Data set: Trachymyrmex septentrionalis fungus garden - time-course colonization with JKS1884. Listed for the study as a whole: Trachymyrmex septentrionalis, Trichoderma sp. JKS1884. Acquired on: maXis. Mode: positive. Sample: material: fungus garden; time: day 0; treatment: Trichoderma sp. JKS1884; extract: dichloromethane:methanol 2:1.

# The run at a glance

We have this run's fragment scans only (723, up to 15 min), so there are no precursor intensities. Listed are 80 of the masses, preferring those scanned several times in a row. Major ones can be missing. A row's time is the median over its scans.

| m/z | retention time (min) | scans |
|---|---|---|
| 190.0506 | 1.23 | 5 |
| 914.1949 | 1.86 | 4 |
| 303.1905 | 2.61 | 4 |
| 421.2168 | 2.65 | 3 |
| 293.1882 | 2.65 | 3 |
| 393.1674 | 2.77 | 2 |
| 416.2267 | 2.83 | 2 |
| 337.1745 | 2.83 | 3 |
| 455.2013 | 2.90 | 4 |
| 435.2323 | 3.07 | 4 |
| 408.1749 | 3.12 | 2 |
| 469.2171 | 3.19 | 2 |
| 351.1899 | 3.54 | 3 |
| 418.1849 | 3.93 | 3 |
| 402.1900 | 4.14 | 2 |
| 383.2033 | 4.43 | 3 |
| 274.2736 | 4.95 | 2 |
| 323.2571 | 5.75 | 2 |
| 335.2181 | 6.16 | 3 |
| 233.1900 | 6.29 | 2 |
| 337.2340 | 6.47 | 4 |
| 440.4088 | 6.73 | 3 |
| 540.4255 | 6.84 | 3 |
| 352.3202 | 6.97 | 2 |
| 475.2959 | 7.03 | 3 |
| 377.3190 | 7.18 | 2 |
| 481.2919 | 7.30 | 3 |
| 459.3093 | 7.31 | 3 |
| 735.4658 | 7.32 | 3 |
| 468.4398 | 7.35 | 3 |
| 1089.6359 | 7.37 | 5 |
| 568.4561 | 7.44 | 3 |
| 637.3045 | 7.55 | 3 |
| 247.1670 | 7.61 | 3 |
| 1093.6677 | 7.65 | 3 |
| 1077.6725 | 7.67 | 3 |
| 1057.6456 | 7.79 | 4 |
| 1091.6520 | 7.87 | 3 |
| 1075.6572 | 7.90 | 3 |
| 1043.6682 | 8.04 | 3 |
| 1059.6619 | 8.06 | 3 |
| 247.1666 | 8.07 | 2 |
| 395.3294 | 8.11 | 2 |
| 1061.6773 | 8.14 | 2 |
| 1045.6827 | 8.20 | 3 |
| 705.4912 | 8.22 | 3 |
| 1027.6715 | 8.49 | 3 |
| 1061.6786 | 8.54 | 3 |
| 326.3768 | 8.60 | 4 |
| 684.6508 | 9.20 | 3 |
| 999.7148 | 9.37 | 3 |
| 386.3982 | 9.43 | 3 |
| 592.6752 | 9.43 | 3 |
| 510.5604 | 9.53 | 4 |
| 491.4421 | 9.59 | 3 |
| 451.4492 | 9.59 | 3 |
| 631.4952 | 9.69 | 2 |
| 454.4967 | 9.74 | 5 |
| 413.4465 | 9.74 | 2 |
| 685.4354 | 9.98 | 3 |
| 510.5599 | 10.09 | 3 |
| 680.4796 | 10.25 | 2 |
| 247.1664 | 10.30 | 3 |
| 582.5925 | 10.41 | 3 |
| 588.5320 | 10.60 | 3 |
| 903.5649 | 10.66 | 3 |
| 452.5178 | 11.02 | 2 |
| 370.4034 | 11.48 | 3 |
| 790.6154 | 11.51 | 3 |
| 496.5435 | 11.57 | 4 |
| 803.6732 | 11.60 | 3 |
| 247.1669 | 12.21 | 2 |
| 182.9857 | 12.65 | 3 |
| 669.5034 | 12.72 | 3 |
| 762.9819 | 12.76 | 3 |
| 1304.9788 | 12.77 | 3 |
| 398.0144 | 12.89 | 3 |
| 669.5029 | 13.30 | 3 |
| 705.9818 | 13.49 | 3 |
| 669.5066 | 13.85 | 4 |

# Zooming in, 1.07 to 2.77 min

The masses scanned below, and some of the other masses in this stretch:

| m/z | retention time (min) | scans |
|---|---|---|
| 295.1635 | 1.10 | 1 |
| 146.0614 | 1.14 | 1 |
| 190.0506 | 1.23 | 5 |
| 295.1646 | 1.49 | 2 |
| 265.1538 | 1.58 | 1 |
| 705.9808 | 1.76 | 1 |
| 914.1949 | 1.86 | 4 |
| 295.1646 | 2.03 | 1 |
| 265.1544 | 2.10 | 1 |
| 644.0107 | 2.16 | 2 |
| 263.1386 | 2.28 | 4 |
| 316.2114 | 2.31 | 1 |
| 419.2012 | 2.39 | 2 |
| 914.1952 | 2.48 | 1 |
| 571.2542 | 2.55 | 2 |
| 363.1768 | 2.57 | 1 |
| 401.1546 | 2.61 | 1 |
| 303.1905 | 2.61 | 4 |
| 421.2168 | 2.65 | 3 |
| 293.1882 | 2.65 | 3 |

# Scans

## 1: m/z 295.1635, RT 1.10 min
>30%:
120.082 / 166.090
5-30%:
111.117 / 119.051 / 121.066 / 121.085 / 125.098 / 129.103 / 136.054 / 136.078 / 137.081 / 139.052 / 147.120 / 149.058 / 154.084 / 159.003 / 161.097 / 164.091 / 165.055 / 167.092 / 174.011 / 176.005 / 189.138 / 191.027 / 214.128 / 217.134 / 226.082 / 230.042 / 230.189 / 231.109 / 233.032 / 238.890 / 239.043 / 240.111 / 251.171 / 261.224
Ion C15H23N2O4+, likely [M+H]+ of C15H22N2O4; structure open. Estimated probability 0.81. Class: Carboxylic acids and derivatives. A better scan would help confirm this.
Chance of each structure for C15H22N2O4 [M+H]+: Ile-Tyr, CCC(C)C(N)C(=O)NC(Cc1ccc(O)cc1)C(=O)O, p=0.05; H-Leu-Tyr-OH, CC(C)CC(N)C(=O)NC(Cc1ccc(O)cc1)C(=O)O, p=0.05; 2-(6-aminohexanoylamino)-3-(4-hydroxyphenyl)propanoic acid, NCCCCCC(=O)NC(Cc1ccc(O)cc1)C(=O)O, p=0.04; something else, p=0.86
Peak formulas, by exact mass: 217.134 = C13H17N2O+ loss of C2H6O3; 165.055 = C9H9O3+; 161.097 = C11H13O+; 139.052 = C6H7N2O2+; 129.103 = C6H13N2O+; 121.066 = C8H9O+; 120.082 = C8H10N+; 119.051 = C8H7O+; 111.117 = C8H15+

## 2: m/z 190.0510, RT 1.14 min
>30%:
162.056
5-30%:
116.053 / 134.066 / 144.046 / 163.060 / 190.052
Losses from the precursor: CH2O2 to 144.046, C2H2O3 to 116.053.

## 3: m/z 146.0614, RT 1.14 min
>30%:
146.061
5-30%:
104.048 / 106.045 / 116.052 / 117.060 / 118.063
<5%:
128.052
Composition C9H8NO+; not identified further.

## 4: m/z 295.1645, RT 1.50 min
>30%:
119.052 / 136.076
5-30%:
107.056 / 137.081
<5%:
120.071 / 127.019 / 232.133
[M+H]+ of C15H22N2O4; a weak lead is H-Tyr-Ile-OH, CCC(C)C(NC(=O)C(N)Cc1ccc(O)cc1)C(=O)O or something close to it. Estimated probability 0.58. Class: Carboxylic acids and derivatives.
Peak formulas, by exact mass: 232.133 = C14H18NO2+ loss of CH5NO2; 136.076 = C8H10NO+

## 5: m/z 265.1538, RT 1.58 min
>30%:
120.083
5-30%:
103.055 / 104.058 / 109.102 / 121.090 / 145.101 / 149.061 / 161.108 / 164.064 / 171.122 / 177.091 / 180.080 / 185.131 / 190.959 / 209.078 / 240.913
Ion C14H21N2O3+, likely [M+H]+ of C14H20N2O3; structure open. Much of the strong signal is not assigned to this ion.

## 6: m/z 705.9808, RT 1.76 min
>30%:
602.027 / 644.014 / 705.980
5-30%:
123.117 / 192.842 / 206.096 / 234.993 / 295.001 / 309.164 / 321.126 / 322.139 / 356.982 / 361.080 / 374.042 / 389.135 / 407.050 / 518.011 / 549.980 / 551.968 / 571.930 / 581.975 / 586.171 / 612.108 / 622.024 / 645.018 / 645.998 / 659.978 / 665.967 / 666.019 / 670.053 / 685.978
Losses from the precursor: HF to 685.978. Fragments with one fitting formula: 123.117 C9H15+.

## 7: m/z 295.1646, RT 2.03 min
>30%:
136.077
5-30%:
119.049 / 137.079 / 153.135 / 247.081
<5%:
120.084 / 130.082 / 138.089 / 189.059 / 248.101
Ion C15H23N2O4+, likely [M+H]+ of C15H22N2O4; structure open. Estimated probability 0.92. Class: Carboxylic acids and derivatives. A better scan would help confirm this.
Chance of each structure for C15H22N2O4 [M+H]+: H-Tyr-Leu-OH, CC(C)CC(NC(=O)C(N)Cc1ccc(O)cc1)C(=O)O, p=0.08; H-Tyr-Ile-OH, CCC(C)C(NC(=O)C(N)Cc1ccc(O)cc1)C(=O)O, p=0.03; something else, p=0.89
Peak formulas, by exact mass: 136.077 = C8H10NO+; 119.049 = C8H7O+

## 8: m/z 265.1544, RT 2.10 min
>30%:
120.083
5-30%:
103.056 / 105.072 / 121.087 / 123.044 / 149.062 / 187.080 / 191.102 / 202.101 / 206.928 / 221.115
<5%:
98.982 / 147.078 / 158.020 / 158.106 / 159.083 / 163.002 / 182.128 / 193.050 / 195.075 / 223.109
Composition C14H21N2O3+; not identified further. A better scan would help confirm this. Much of the strong signal is not assigned to this ion.

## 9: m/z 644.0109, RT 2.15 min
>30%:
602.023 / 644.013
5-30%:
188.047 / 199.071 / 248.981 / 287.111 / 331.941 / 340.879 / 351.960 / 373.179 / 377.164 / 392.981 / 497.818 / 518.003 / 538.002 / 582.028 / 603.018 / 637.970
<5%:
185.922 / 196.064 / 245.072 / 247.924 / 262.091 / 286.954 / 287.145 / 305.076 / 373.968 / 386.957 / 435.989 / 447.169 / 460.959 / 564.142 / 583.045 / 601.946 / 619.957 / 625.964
Tentative composition C23H19BrN9O5S2+.

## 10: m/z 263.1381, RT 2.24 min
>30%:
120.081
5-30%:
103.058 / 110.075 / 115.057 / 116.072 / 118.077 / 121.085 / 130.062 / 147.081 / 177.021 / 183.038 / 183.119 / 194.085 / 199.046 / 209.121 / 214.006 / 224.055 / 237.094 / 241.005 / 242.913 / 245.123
Ion C14H19N2O3+, likely [M+H]+ of C14H18N2O3; structure open. Estimated probability 0.94. Class: Carboxylic acids and derivatives.
Peak formulas, by exact mass: 147.081 = C10H11O+; 120.081 = C8H10N+; 116.072 = C5H10NO2+

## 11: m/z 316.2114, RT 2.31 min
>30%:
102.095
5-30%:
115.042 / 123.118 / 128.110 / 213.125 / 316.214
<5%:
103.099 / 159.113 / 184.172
Composition C16H30NO5+; not identified further. A better scan would help confirm this. Much of the strong signal is not assigned to this ion.

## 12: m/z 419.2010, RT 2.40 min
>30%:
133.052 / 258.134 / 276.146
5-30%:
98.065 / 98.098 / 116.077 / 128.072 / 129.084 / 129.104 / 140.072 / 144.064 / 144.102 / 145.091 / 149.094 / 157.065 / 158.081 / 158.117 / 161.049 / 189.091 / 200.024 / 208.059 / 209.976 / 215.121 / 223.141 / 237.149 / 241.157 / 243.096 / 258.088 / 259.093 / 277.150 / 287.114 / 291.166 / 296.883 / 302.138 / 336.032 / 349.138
Fragments with one fitting formula: 140.072 C7H10NO2+, 129.104 C6H13N2O+, 128.072 C6H10NO2+, 98.098 C6H12N+.

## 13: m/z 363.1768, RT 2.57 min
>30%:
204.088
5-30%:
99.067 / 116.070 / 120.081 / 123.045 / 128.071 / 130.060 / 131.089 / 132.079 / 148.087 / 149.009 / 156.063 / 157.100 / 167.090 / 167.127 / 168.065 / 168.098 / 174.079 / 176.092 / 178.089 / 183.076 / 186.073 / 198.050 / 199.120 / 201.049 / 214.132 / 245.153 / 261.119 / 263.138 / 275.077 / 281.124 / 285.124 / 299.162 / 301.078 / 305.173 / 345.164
Fragments with one fitting formula: 148.087 C8H10N3+, 123.045 C7H7O2+, 120.081 C8H10N+.

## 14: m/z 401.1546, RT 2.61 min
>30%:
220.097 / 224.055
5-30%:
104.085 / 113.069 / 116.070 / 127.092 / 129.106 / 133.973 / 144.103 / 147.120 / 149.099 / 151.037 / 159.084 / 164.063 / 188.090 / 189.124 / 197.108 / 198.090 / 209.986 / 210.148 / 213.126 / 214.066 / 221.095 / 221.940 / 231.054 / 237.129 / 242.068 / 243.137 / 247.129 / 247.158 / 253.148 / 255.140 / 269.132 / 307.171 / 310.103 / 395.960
Losses from the precursor: C6H12O6 to 221.095. Fragments with one fitting formula: 116.070 C5H10NO2+.

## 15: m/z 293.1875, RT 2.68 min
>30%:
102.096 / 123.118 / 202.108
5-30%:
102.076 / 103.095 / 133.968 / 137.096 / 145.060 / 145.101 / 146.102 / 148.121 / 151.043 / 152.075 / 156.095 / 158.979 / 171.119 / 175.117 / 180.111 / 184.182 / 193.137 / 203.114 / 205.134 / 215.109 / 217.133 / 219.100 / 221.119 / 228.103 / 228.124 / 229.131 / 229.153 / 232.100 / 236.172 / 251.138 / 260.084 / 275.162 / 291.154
Tentative composition C16H25N2O3+. A better scan would help confirm this.

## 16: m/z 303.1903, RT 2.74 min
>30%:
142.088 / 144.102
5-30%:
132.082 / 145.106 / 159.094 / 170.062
Ion C14H27N2O5+, likely [M+H]+ of C14H26N2O5; structure open. A better scan would help confirm this. Estimated probability 0.73.
Peak formulas, by exact mass: 144.102 = C7H14NO2+; 142.088 = C7H12NO2+; 132.082 = C9H10N+

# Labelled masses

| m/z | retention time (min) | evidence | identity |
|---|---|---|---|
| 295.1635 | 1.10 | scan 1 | probably C15H22N2O4 [M+H]+ |
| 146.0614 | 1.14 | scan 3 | probably C9H8NO+ |
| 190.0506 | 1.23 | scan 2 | not assigned |
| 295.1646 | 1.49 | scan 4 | tentatively H-Tyr-Ile-OH or an isomer, C15H22N2O4 [M+H]+ |
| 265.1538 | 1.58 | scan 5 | probably C14H20N2O3 [M+H]+ (the spectrum may be mixed) |
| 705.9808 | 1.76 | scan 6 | not assigned |
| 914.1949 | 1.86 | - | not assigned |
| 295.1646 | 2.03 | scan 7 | probably C15H22N2O4 [M+H]+ |
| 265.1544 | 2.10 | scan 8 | probably C14H21N2O3+ (the spectrum may be mixed) |
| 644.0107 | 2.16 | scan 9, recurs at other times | tentatively C23H19BrN9O5S2+ (perhaps background, or a peak's tail) |
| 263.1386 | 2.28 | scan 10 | probably C14H18N2O3 [M+H]+ |
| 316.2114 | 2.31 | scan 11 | probably C16H30NO5+ (the spectrum may be mixed) |
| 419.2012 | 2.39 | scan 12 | not assigned |
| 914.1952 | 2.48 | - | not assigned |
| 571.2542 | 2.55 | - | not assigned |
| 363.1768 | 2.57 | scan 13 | not assigned |
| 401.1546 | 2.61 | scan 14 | not assigned |
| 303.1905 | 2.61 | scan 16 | probably C14H26N2O5 [M+H]+ |
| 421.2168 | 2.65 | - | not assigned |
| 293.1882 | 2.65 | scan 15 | tentatively C16H25N2O3+ |